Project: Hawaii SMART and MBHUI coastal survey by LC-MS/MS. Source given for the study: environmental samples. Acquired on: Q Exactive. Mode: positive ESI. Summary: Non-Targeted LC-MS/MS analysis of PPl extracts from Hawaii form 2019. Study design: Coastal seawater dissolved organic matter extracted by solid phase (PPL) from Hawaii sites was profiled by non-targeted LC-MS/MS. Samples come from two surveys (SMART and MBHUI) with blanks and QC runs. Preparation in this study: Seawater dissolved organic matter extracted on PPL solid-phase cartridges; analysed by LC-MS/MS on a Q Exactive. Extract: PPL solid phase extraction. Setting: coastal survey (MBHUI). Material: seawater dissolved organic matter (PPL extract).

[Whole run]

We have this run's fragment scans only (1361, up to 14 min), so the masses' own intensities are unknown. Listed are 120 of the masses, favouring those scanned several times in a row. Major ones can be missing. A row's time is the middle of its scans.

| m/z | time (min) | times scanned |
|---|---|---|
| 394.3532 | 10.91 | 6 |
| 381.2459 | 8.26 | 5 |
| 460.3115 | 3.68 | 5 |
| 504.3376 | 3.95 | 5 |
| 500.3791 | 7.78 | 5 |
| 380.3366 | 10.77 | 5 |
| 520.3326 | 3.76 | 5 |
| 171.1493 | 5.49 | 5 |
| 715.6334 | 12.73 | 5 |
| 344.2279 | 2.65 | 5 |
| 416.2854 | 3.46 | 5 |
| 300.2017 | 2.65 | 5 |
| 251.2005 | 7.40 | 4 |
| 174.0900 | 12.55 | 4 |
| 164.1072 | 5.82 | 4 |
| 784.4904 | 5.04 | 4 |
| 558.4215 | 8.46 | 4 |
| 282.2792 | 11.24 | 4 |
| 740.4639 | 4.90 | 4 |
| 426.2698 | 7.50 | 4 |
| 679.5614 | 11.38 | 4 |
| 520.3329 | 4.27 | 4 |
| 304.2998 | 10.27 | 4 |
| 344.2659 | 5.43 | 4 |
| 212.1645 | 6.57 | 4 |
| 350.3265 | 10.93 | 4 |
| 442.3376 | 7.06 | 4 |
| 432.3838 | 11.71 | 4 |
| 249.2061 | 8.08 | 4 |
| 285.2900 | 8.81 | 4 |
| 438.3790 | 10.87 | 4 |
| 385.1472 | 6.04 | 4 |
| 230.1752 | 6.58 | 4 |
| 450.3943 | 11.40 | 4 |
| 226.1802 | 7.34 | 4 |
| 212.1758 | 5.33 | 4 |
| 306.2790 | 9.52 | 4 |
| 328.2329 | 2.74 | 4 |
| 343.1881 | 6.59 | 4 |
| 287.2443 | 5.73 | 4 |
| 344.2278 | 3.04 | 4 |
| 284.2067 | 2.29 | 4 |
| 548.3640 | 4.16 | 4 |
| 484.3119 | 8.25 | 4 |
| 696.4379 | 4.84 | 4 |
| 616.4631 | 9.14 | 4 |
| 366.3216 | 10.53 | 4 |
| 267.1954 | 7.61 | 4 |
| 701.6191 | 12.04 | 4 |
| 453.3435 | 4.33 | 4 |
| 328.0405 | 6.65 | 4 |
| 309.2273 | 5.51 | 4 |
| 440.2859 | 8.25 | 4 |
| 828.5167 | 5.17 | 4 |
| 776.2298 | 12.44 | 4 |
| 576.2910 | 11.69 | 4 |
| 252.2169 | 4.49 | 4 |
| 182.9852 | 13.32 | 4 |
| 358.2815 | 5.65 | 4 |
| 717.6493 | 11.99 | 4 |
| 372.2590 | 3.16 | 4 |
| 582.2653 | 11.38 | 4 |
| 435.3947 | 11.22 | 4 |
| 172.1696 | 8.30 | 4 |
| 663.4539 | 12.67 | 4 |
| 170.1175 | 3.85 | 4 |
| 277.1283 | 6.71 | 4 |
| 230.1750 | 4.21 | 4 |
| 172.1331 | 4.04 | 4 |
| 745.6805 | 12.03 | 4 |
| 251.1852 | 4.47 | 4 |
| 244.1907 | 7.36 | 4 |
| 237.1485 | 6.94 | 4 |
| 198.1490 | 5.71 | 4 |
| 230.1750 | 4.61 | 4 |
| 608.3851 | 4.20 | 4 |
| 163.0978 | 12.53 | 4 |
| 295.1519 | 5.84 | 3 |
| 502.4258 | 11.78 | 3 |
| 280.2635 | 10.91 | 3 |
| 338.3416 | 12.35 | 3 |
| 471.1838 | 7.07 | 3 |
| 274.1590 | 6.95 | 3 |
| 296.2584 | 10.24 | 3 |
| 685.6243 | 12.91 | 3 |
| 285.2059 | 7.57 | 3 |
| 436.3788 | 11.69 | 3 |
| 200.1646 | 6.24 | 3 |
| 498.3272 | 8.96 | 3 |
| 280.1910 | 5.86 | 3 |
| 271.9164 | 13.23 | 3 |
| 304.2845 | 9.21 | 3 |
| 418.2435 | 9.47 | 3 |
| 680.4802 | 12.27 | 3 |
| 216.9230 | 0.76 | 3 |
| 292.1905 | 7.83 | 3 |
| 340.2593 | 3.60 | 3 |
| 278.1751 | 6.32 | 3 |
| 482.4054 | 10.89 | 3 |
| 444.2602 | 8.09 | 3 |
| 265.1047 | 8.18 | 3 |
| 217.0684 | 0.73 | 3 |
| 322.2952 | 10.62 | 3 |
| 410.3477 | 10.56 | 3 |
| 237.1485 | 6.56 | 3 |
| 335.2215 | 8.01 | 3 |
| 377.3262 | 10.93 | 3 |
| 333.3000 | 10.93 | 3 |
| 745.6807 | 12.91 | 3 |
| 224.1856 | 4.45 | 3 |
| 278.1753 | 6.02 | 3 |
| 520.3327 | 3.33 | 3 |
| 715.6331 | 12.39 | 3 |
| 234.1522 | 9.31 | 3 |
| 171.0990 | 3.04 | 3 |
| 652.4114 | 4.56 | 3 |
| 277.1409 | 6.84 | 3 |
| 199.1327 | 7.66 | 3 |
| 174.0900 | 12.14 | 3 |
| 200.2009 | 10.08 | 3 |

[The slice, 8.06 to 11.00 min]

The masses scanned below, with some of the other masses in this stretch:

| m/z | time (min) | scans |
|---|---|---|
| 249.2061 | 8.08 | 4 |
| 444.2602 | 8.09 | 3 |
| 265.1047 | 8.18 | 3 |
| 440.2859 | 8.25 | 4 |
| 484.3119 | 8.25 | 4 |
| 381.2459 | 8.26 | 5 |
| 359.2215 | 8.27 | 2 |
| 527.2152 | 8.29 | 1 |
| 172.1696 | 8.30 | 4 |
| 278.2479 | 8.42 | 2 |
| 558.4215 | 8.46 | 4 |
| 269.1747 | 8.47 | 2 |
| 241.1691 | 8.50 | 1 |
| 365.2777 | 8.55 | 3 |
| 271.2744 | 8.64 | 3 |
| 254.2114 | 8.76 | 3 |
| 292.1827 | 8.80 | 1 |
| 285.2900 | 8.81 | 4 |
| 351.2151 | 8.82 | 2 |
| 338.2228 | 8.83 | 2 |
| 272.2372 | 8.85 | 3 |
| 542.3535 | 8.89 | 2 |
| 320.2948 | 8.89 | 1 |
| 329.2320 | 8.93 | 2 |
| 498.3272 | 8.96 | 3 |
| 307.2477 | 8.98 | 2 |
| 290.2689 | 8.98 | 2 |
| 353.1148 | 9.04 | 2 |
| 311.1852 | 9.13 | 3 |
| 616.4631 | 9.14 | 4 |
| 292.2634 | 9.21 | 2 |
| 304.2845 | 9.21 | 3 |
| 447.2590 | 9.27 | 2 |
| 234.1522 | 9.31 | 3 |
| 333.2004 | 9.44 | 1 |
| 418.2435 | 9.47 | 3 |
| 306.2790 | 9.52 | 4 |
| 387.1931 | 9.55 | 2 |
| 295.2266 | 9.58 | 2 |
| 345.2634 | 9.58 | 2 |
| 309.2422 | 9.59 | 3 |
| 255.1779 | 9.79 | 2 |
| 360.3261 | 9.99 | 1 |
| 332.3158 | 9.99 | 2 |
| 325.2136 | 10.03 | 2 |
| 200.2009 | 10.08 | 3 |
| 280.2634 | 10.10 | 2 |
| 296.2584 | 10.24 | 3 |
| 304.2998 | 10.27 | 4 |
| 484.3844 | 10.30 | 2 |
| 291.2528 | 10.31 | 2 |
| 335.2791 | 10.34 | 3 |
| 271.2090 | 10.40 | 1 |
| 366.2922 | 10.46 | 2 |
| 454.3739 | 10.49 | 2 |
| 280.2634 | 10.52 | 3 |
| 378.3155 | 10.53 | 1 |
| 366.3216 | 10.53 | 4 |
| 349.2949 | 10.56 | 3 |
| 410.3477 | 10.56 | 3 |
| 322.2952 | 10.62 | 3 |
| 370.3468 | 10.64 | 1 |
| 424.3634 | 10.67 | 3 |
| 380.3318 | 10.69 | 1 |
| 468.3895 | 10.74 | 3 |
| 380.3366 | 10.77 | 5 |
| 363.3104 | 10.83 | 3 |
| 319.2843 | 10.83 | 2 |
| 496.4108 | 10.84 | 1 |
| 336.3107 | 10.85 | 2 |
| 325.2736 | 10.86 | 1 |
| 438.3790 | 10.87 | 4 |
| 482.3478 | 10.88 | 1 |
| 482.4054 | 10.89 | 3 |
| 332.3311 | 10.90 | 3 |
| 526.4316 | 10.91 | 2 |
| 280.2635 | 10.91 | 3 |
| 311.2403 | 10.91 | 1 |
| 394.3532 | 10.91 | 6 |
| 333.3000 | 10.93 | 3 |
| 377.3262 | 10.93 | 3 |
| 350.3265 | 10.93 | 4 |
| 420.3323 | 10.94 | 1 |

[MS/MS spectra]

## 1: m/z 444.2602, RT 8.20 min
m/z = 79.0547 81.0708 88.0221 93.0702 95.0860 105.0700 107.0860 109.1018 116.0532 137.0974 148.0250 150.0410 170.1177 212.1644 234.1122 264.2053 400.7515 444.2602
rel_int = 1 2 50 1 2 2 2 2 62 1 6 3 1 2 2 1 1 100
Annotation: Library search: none. Candidate ion formulas, none certain: C23H42NO3S2+, score 0.77. Top candidate: [M+H]+ of C23H41NO3S2. If C23H42NO3S2+: peaks explained: 150.0410 C5H12NS2+, 148.0250 C5H10NS2+, 116.0532 C5H10NS+, 88.0221 C3H6NS+.

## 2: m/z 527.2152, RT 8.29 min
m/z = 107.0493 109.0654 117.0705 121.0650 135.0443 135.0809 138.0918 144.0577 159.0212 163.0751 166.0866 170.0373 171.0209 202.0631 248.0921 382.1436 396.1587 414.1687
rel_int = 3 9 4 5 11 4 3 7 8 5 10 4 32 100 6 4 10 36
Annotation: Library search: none. Candidate ion formulas, none certain: C29H32N2NaO6+, score 0.14. Fragments with one fitting formula: 109.0654 C7H9O+.

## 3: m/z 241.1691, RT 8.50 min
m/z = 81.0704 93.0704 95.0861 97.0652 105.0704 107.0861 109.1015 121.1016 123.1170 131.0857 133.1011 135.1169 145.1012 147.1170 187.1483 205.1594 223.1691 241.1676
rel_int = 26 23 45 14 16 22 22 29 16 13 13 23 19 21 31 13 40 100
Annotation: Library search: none. Formula: undetermined. Fragments with one fitting formula: 147.1170 C11H15+, 145.1012 C11H13+, 135.1169 C10H15+, 131.0857 C10H11+, 123.1170 C9H15+, 121.1016 C9H13+, 109.1015 C8H13+, 107.0861 C8H11+, 105.0704 C8H9+, 95.0861 C7H11+, 93.0704 C7H9+, 81.0704 C6H9+.

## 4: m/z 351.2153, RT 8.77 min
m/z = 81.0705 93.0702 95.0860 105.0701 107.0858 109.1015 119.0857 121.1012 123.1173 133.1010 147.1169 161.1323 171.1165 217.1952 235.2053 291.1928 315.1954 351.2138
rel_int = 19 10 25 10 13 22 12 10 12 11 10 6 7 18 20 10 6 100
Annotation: C18H32NaO5+; most likely C18H32O5 as [M+Na]+. No structure assigned. (p = 0.78).
Assigned peaks: 81.0705 C6H9+; 93.0702 C7H9+; 95.0860 C7H11+; 105.0701 C8H9+; 107.0858 C8H11+; 109.1015 C8H13+; 119.0857 C9H11+; 121.1012 C9H13+; 123.1173 C9H15+; 133.1010 C10H13+; 147.1169 C11H15+; 161.1323 C12H17+; 171.1165 C13H15+; 217.1952 C16H25+; 351.2138 C18H32NaO5+ precursor

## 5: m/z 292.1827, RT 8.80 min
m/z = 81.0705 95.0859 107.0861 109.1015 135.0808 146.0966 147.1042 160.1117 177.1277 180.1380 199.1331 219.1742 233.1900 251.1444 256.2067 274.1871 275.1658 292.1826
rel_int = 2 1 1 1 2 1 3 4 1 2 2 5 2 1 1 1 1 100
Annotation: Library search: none. Formula: undetermined. Mass differences fit HCl to 256.2067. Fragments with one fitting formula: 146.0966 C10H12N+, 109.1015 C8H13+, 107.0861 C8H11+, 95.0859 C7H11+, 81.0705 C6H9+.

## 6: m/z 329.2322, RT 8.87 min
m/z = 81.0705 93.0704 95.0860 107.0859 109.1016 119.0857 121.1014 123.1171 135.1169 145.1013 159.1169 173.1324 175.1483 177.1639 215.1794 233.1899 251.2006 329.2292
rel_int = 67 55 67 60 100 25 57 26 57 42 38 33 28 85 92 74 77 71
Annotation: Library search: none. Formula: undetermined. Fragments with one fitting formula: 135.1169 C10H15+, 123.1171 C9H15+, 121.1014 C9H13+, 119.0857 C9H11+, 109.1016 C8H13+, 107.0859 C8H11+, 95.0860 C7H11+, 93.0704 C7H9+, 81.0705 C6H9+.

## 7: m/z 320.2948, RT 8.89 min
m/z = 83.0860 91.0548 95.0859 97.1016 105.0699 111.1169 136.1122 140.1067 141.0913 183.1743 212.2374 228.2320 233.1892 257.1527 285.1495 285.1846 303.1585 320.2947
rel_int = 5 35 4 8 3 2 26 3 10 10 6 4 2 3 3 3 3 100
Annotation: C21H38NO+; most likely C21H38NO as [M]+. No structure assigned. (p = 0.74). Class: Benzene and substituted derivatives.
Assigned peaks: 83.0860 C6H11+; 91.0548 C7H7+; 95.0859 C7H11+; 97.1016 C7H13+; 105.0699 C8H9+; 111.1169 C8H15+; 136.1122 C9H14N+; 140.1067 C8H14NO+; 183.1743 C12H23O+; 212.2374 C14H30N+; 228.2320 C14H30NO+; 320.2947 C21H38NO+ precursor

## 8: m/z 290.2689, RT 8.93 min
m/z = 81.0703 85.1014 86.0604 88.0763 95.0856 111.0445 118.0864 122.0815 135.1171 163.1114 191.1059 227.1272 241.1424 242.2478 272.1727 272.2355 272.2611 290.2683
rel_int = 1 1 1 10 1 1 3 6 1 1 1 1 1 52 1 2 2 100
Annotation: C16H36NO3+; most likely C16H35NO3 as [M+H]+. No structure assigned. (p = 0.78).
Assigned peaks: 88.0763 C4H10NO+; 118.0864 C5H12NO2+; 122.0815 C4H12NO3+; 242.2478 C15H32NO+; 290.2683 C16H36NO3+ precursor
Structure candidates for C16H35NO3 [M+H]+, most likely first: N,N-bis(2-hydroxyethyl)dodecan-1-amine oxide, CCCCCCCCCCCC[N+]([O-])(CCO)CCO (46%); other (54%)

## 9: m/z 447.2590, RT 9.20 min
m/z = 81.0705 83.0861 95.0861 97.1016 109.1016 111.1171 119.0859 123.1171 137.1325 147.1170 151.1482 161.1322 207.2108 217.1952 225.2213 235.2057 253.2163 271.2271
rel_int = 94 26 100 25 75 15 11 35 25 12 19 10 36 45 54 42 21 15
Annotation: Best ion formula, uncertain: C22H39O9+. (p = 0.86).
Assigned peaks: 81.0705 C6H9+; 83.0861 C6H11+; 95.0861 C7H11+; 97.1016 C7H13+; 109.1016 C8H13+; 111.1171 C8H15+; 119.0859 C9H11+; 123.1171 C9H15+; 137.1325 C10H17+; 147.1170 C11H15+; 151.1482 C11H19+; 161.1322 C12H17+; 207.2108 C15H27+; 217.1952 C16H25+; 225.2213 C15H29O+; 235.2057 C16H27O+; 253.2163 C16H29O2+; 271.2271 C16H31O3+

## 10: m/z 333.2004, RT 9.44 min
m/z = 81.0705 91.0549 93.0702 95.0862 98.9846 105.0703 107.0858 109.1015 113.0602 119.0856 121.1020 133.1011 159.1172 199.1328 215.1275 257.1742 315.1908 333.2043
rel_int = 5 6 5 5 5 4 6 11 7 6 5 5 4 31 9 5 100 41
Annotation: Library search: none. Formula: undetermined. Mass differences fit H2O to 315.1908. Fragments with one fitting formula: 119.0856 C9H11+, 113.0602 C6H9O2+, 109.1015 C8H13+, 107.0858 C8H11+, 95.0862 C7H11+, 93.0702 C7H9+, 91.0549 C7H7+.

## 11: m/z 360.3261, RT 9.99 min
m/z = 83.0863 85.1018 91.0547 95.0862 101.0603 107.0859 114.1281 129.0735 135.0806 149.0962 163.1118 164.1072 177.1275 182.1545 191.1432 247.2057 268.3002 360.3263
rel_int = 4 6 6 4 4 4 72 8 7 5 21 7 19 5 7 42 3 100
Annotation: C24H42NO+; most likely C24H41NO as [M+H]+. No structure assigned. (p = 0.71).
Assigned peaks: 83.0863 C6H11+; 85.1018 C6H13+; 91.0547 C7H7+; 95.0862 C7H11+; 107.0859 C8H11+; 114.1281 C7H16N+; 135.0806 C9H11O+; 149.0962 C10H13O+; 163.1118 C11H15O+; 164.1072 C10H14NO+; 177.1275 C12H17O+; 182.1545 C11H20NO+; 191.1432 C13H19O+; 247.2057 C17H27O+; 268.3002 C18H38N+; 360.3263 C24H42NO+ precursor

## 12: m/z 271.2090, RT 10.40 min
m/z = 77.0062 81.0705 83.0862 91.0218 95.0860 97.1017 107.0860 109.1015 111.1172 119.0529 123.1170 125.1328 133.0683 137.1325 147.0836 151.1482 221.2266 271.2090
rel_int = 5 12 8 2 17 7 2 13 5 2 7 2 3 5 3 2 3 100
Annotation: C16H31OS+; most likely C16H30OS as [M+H]+. No structure assigned. (p = 0.88).
Assigned peaks: 77.0062 C2H5OS+; 81.0705 C6H9+; 83.0862 C6H11+; 91.0218 C3H7OS+; 95.0860 C7H11+; 97.1017 C7H13+; 107.0860 C8H11+; 109.1015 C8H13+; 111.1172 C8H15+; 119.0529 C5H11OS+; 123.1170 C9H15+; 125.1328 C9H17+; 133.0683 C6H13OS+; 137.1325 C10H17+; 147.0836 C7H15OS+; 151.1482 C11H19+; 221.2266 C16H29+; 271.2090 C16H31OS+ precursor

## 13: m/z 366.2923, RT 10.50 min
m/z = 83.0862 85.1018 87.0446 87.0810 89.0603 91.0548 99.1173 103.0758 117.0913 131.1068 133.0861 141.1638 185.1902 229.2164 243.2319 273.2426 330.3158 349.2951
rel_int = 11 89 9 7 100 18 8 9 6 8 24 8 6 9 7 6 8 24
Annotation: Best ion formula, uncertain: C23H41ClN+. This scan alone may not settle the call.

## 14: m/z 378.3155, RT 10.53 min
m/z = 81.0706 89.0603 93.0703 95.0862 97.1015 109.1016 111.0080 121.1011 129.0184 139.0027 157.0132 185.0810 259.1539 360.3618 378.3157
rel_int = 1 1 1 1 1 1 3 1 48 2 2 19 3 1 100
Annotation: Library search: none. Formula: undetermined. Fragments with one fitting formula: 129.0184 C5H5O4+, 111.0080 C5H3O3+.

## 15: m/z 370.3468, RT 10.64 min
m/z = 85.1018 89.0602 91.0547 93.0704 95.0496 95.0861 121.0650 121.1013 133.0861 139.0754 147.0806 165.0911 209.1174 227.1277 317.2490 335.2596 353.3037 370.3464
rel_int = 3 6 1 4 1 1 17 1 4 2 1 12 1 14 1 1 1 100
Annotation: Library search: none. Formula: undetermined. Fragments with one fitting formula: 147.0806 C10H11O+, 133.0861 C6H13O3+, 121.1013 C9H13+, 121.0650 C8H9O+, 95.0861 C7H11+, 95.0496 C6H7O+, 93.0704 C7H9+, 91.0547 C7H7+, 89.0602 C4H9O2+, 85.1018 C6H13+. Often a marker: 133.0861 (polyethylene glycol unit), 89.0602 (polyethylene glycol unit); isomers are possible.

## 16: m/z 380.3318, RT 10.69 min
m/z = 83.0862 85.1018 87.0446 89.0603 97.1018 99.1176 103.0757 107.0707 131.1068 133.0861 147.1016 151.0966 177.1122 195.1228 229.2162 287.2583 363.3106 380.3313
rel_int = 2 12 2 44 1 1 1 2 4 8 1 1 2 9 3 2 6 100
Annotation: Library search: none. Formula: undetermined. Fragments with one fitting formula: 133.0861 C6H13O3+, 131.1068 C7H15O2+, 107.0707 C4H11O3+, 89.0603 C4H9O2+, 87.0446 C4H7O2+, 85.1018 C6H13+. Often a marker: 133.0861 (polyethylene glycol unit), 89.0603 (polyethylene glycol unit); isomers are possible.

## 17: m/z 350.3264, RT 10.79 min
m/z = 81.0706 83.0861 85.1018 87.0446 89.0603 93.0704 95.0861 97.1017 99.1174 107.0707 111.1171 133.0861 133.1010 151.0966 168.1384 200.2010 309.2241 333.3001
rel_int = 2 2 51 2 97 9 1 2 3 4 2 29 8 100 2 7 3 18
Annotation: [M+NH4]+ of C19H40O4; a weak lead is 2-[2-(2-tridecoxyethoxy)ethoxy]ethanol, CCCCCCCCCCCCCOCCOCCOCCO or something close to it. (p = 0.58).
Assigned peaks: 85.1018 C6H13+; 93.0704 C7H9+; 107.0707 C4H11O3+; 133.1010 C10H13+; 151.0966 C6H15O4+; 333.3001 C19H41O4+

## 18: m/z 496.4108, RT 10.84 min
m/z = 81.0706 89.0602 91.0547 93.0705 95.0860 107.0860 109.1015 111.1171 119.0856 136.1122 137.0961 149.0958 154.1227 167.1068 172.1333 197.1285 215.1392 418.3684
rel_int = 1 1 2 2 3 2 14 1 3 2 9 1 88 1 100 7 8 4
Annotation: Best ion formula, uncertain: C28H54N3O4+. (p = 0.69).
Assigned peaks: 109.1015 C8H13+; 137.0961 C9H13O+; 154.1227 C9H16NO+; 172.1333 C9H18NO2+; 197.1285 C10H17N2O2+; 215.1392 C10H19N2O3+; 418.3684 C27H48NO2+

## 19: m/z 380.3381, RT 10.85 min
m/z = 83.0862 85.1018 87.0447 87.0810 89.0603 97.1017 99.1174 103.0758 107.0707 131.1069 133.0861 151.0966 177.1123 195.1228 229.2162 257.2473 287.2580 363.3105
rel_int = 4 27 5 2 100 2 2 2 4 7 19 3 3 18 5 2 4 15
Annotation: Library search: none. Formula: undetermined. Fragments with one fitting formula: 133.0861 C6H13O3+, 131.1069 C7H15O2+, 89.0603 C4H9O2+, 85.1018 C6H13+. Often a marker: 133.0861 (polyethylene glycol unit), 89.0603 (polyethylene glycol unit); isomers are possible.

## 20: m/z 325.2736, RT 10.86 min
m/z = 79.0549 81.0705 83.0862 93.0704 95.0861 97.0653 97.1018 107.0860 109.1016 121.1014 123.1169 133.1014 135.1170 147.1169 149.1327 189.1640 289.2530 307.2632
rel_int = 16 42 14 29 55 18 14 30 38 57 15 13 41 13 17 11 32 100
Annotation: The ion is C20H37O3+. (p = 1.00).
Assigned peaks: 79.0549 C6H7+; 81.0705 C6H9+; 83.0862 C6H11+; 93.0704 C7H9+; 95.0861 C7H11+; 97.0653 C6H9O+; 97.1018 C7H13+; 107.0860 C8H11+; 109.1016 C8H13+; 121.1014 C9H13+; 123.1169 C9H15+; 133.1014 C10H13+; 135.1170 C10H15+; 147.1169 C11H15+; 149.1327 C11H17+; 289.2530 C20H33O+

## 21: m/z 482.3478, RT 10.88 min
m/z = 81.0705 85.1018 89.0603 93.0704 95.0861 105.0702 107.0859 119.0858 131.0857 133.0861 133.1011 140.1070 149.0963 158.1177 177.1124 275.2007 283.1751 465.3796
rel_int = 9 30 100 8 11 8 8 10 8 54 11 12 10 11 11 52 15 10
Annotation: C27H48NO6+; most likely C27H44O6 as [M+NH4]+. No structure assigned. (p = 0.78).
Assigned peaks: 81.0705 C6H9+; 85.1018 C6H13+; 93.0704 C7H9+; 95.0861 C7H11+; 105.0702 C8H9+; 107.0859 C8H11+; 119.0858 C9H11+; 131.0857 C10H11+; 133.1011 C10H13+; 149.0963 C10H13O+; 158.1177 C8H16NO2+; 275.2007 C18H27O2+

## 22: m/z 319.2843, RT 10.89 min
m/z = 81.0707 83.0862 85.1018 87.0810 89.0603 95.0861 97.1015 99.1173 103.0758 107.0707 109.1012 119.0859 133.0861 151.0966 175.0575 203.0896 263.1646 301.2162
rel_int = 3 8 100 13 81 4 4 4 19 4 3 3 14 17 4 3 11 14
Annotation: [M+H]+ of C18H38O4; a weak lead is Triethylene Glycol Monododecyl Ether, CCCCCCCCCCCCOCCOCCOCCO or something close to it. (p = 0.55).
Assigned peaks: 83.0862 C6H11+; 85.1018 C6H13+; 87.0810 C5H11O+; 103.0758 C5H11O2+; 151.0966 C6H15O4+

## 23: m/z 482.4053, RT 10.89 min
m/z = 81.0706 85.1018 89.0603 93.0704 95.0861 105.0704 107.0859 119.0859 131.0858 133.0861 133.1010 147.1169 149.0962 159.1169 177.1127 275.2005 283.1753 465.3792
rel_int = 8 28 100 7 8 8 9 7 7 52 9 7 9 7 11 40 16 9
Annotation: C25H56NO7+; most likely C25H52O7 as [M+NH4]+. No structure assigned. This scan alone may not settle the call. (p = 0.83).
Assigned peaks: 81.0706 C6H9+; 85.1018 C6H13+; 93.0704 C7H9+; 95.0861 C7H11+; 105.0704 C8H9+; 107.0859 C8H11+; 119.0859 C9H11+; 131.0858 C10H11+; 133.1010 C10H13+; 147.1169 C11H15+; 149.0962 C10H13O+; 159.1169 C12H15+; 283.1753 C12H27O7+; 465.3792 C25H53O7+
Structure candidates for C25H52O7 [M+NH4]+, most likely first: CCCCCCCCCCCCCOCCOCCOCCOCCOCCOCCO (22%); CCCCCCCCCCCC(C)OCCOCCOCCOCCOCCOCCO (in silico) (5%); other (73%)

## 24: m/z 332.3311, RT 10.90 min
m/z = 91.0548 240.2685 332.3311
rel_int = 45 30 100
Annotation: [M]+ of C23H42N: Benzyl-dimethyl-tetradecylammonium, CCCCCCCCCCCCCC[N+](C)(C)Cc1ccccc1, or an isomer much like it. (p = 0.97).
Assigned peaks: 91.0548 C7H7+; 240.2685 C16H34N+; 332.3311 C23H42N+ precursor

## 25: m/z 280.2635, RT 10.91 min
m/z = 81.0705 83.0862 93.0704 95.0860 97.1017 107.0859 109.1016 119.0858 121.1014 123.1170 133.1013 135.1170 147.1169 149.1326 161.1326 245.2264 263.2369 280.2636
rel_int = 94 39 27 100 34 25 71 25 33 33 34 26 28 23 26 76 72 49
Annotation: Likely the lipid FA 18:2 amide (C18H33NO, [M+H]+). (p = 0.79).
Assigned peaks: 81.0705 C6H9+; 83.0862 C6H11+; 93.0704 C7H9+; 95.0860 C7H11+; 97.1017 C7H13+; 107.0859 C8H11+; 109.1016 C8H13+; 119.0858 C9H11+; 121.1014 C9H13+; 123.1170 C9H15+; 133.1013 C10H13+; 135.1170 C10H15+; 147.1169 C11H15+; 149.1326 C11H17+; 245.2264 C18H29+; 263.2369 C18H31O+; 280.2636 C18H34NO+ precursor

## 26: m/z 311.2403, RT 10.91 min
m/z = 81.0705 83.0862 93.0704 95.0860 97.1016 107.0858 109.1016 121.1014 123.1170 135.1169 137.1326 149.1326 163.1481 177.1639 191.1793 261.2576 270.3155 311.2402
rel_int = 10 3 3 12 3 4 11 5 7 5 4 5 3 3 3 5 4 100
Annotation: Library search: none. Candidate ion formulas, none certain: C19H35OS+, score 0.33. Fragments with one fitting formula: 149.1326 C11H17+, 137.1326 C10H17+, 135.1169 C10H15+, 123.1170 C9H15+, 121.1014 C9H13+, 109.1016 C8H13+, 107.0858 C8H11+, 97.1016 C7H13+, 95.0860 C7H11+, 93.0704 C7H9+, 83.0862 C6H11+, 81.0705 C6H9+.

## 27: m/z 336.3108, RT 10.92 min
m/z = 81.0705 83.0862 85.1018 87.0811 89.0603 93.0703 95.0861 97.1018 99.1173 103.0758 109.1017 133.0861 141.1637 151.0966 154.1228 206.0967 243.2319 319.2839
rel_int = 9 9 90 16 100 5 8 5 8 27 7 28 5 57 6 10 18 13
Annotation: Elutes with scan 22, and together they fit one molecule, C18H38O4, as [M+H]+ there and [M+NH4]+ here. [M+NH4]+ of C18H38O4; a weak lead is Triethylene Glycol Monododecyl Ether, CCCCCCCCCCCCOCCOCCOCCO or something close to it. (p = 0.68).
Assigned peaks: 81.0705 C6H9+; 83.0862 C6H11+; 85.1018 C6H13+; 87.0811 C5H11O+; 93.0703 C7H9+; 95.0861 C7H11+; 97.1018 C7H13+; 99.1173 C7H15+; 103.0758 C5H11O2+; 109.1017 C8H13+; 141.1637 C10H21+; 151.0966 C6H15O4+; 154.1228 C9H16NO+; 243.2319 C15H31O2+

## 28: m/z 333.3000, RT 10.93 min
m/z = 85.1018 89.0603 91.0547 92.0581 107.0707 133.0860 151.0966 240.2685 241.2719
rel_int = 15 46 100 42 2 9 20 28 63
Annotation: Elutes with scan 17, and together they fit one molecule, C19H40O4, as [M+NH4]+ there and [M+H]+ here. The ion is then C19H41O4+.
Assigned peaks: 85.1018 C6H13+; 91.0547 C7H7+; 151.0966 C6H15O4+
Structure candidates for C19H40O4 [M+H]+, most likely first: 2-[2-(2-tridecoxyethoxy)ethoxy]ethanol, CCCCCCCCCCCCCOCCOCCOCCO (46%); 2-[2-[2-(11-methyldodecoxy)ethoxy]ethoxy]ethanol, CC(C)CCCCCCCCCCOCCOCCOCCO (3%); other (51%)

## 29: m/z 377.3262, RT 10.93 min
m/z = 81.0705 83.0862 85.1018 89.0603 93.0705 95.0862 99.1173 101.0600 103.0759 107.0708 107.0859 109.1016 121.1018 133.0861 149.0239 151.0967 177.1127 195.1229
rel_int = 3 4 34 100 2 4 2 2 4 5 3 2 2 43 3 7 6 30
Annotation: [M+H]+ of C21H44O5; a weak lead is 2-[2-[2-(2-tridecoxyethoxy)ethoxy]ethoxy]ethanol, CCCCCCCCCCCCCOCCOCCOCCOCCO or something close to it. (p = 0.62).
Assigned peaks: 85.1018 C6H13+; 107.0708 C4H11O3+; 151.0967 C6H15O4+; 195.1229 C8H19O5+

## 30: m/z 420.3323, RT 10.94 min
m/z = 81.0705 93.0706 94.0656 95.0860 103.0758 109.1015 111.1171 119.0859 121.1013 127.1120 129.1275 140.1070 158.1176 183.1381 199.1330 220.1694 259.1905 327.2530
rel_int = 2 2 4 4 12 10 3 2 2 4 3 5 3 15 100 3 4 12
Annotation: [M+NH4]+ of C22H42O6; a weak lead is Bis(2-butoxyethyl) decanedioate, CCCCOCCOC(=O)CCCCCCCCC(=O)OCCOCCCC or something close to it. (p = 0.55).
Assigned peaks: 95.0860 C7H11+; 103.0758 C5H11O2+; 109.1015 C8H13+; 183.1381 C11H19O2+; 199.1330 C11H19O3+; 259.1905 C14H27O4+

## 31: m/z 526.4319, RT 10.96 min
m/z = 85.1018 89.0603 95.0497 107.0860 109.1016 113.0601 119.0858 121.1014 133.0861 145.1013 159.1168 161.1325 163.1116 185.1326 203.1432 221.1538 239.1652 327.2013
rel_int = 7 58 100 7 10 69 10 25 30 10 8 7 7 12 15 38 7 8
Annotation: Best ion formula, uncertain: C27H60NO8+. (p = 0.51).
Assigned peaks: 85.1018 C6H13+; 95.0497 C6H7O+; 107.0860 C8H11+; 109.1016 C8H13+; 113.0601 C6H9O2+; 119.0858 C9H11+; 121.1014 C9H13+; 145.1013 C11H13+; 159.1168 C12H15+; 161.1325 C12H17+; 163.1116 C11H15O+; 185.1326 C14H17+; 203.1432 C14H19O+; 221.1538 C14H21O2+; 239.1652 C14H23O3+

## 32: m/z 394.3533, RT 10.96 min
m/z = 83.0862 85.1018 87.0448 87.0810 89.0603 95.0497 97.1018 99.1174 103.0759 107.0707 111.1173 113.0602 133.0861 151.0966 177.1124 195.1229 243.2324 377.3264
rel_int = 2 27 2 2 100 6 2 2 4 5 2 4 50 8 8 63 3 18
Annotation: Appears at about the same time as scan 29, and together they fit one molecule, C21H44O5, as [M+H]+ there and [M+NH4]+ here. Going by this scan only: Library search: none. Formula: undetermined. Fragments with one fitting formula: 133.0861 C6H13O3+, 95.0497 C6H7O+, 89.0603 C4H9O2+, 85.1018 C6H13+. Often a marker: 133.0861 (polyethylene glycol unit), 89.0603 (polyethylene glycol unit); isomers are possible.

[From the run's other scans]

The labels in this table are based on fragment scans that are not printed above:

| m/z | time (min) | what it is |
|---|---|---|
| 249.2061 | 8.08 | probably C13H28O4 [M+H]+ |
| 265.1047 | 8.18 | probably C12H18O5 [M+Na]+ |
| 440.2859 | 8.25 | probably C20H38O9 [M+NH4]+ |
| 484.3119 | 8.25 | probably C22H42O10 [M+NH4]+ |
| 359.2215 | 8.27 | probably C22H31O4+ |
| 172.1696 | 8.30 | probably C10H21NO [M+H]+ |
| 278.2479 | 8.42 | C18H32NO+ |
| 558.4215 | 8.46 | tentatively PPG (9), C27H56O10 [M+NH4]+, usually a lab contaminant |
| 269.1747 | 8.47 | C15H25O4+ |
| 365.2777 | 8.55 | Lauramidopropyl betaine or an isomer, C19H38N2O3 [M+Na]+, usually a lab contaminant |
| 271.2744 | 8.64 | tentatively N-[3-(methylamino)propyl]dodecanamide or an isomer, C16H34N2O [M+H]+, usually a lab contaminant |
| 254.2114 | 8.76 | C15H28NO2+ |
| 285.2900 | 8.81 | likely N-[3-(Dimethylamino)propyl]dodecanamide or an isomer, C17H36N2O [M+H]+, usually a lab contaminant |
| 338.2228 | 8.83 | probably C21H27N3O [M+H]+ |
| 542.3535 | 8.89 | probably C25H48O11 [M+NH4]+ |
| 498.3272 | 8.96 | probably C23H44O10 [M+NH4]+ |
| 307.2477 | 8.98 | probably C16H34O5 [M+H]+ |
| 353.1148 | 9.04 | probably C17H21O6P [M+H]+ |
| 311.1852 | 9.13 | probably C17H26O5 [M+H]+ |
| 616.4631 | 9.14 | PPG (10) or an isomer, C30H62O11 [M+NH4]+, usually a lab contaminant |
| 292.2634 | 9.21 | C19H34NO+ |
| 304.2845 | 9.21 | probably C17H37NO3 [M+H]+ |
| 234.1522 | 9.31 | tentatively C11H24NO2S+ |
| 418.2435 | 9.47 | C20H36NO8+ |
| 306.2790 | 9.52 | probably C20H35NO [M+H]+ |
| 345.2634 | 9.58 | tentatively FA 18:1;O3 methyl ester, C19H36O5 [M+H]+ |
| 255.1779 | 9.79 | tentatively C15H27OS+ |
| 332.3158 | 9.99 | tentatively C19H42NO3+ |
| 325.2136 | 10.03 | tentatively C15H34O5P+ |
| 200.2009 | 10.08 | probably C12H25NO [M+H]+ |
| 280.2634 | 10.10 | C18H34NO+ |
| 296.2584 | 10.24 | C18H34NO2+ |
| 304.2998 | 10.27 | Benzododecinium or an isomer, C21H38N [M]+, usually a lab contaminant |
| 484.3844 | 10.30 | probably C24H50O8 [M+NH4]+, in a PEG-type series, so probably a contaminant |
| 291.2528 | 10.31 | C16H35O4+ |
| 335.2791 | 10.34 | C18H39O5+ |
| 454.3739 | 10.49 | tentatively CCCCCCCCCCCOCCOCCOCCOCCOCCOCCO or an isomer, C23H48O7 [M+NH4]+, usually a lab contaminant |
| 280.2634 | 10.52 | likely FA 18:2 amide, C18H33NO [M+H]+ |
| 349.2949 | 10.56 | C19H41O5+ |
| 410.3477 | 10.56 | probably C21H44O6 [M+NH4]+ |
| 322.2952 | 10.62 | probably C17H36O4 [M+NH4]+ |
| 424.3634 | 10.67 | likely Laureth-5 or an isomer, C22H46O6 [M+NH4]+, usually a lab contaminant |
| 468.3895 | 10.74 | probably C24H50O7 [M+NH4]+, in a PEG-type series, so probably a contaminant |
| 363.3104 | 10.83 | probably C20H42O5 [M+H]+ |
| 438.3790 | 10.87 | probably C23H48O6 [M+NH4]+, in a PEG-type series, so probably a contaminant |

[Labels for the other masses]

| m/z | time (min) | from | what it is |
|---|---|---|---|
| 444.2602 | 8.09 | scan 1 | unassigned |
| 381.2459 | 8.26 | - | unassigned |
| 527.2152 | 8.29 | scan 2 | unassigned |
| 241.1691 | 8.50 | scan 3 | unassigned |
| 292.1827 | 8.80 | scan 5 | unassigned |
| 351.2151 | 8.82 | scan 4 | probably C18H32O5 [M+Na]+ |
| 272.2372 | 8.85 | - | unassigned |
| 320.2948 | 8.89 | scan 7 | probably C21H38NO [M]+ |
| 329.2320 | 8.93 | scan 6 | unassigned |
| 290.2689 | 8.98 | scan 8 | probably C16H35NO3 [M+H]+ |
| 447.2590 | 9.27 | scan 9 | tentatively C22H39O9+ |
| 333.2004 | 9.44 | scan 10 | unassigned |
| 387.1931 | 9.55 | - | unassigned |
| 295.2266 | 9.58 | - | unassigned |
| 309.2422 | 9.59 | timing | probably [M+H-2H2O]+ of the molecule that gives 345.2634 (tentatively FA 18:1;O3 methyl ester) |
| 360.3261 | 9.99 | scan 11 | probably C24H41NO [M+H]+ |
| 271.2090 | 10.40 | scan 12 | probably C16H30OS [M+H]+ |
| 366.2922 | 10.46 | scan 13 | tentatively C23H41ClN+ |
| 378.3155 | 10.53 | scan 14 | unassigned |
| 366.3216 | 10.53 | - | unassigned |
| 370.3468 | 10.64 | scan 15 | unassigned |
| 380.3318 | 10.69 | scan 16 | unassigned |
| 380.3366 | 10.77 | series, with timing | probably [M+NH4]+ of the molecule that gives 363.3104 (C20H42O5) |
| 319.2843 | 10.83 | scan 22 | tentatively Triethylene Glycol Monododecyl Ether or an isomer, C18H38O4 [M+H]+, usually a lab contaminant |
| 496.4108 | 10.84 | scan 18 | tentatively C28H54N3O4+ |
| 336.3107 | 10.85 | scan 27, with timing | probably [M+NH4]+ of the molecule that gives 319.2843 (tentatively Triethylene Glycol Monododecyl Ether or an isomer), usually a lab contaminant |
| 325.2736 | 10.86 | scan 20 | C20H37O3+ |
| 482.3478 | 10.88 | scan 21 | probably C27H44O6 [M+NH4]+ |
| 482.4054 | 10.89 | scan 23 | probably C25H52O7 [M+NH4]+, in a PEG-type series, so probably a contaminant |
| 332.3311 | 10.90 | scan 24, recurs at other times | Benzyl-dimethyl-tetradecylammonium or an isomer, C23H42N [M]+, usually a lab contaminant (perhaps background, or a peak's tail) |
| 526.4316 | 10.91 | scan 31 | tentatively C27H60NO8+, in a PEG-type series, so probably a contaminant |
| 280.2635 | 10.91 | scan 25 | likely FA 18:2 amide, C18H33NO [M+H]+ |
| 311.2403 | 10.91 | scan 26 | unassigned |
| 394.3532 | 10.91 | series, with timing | probably [M+NH4]+ of the molecule that gives 377.3262 (C21H44O5), usually a lab contaminant |
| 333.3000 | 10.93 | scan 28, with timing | probably [M+H]+ of the molecule that gives 350.3265 (tentatively 2-[2-(2-tridecoxyethoxy)ethoxy]ethanol or an isomer), usually a lab contaminant |
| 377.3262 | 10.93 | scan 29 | tentatively 2-[2-[2-(2-tridecoxyethoxy)ethoxy]ethoxy]ethanol or an isomer, C21H44O5 [M+H]+, usually a lab contaminant |
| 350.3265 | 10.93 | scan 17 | tentatively 2-[2-(2-tridecoxyethoxy)ethoxy]ethanol or an isomer, C19H40O4 [M+NH4]+, usually a lab contaminant |
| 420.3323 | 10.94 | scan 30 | tentatively Bis(2-butoxyethyl) decanedioate or an isomer, C22H42O6 [M+NH4]+, usually a lab contaminant |

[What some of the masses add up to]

- At 9.58 min, 2 masses probably come from one molecule, tentatively FA 18:1;O3 methyl ester (C19H36O5): 345.2634 [M+H]+ and 309.2422 [M+H-2H2O]+.
- At 10.83 min, 2 masses probably come from one molecule, C20H42O5: 363.3104 [M+H]+ and 380.3366 [M+NH4]+.
- At 10.83 min, 2 masses probably come from one molecule, tentatively Triethylene Glycol Monododecyl Ether or an isomer (C18H38O4), usually a lab contaminant: 319.2843 [M+H]+ and 336.3107 [M+NH4]+.
- At 10.93 min, 2 masses probably come from one molecule, tentatively 2-[2-[2-(2-tridecoxyethoxy)ethoxy]ethoxy]ethanol or an isomer (C21H44O5), usually a lab contaminant: 377.3262 [M+H]+ and 394.3532 [M+NH4]+.
- At 10.93 min, 2 masses probably come from one molecule, tentatively 2-[2-(2-tridecoxyethoxy)ethoxy]ethanol or an isomer (C19H40O4), usually a lab contaminant: 350.3265 [M+NH4]+ and 333.3000 [M+H]+.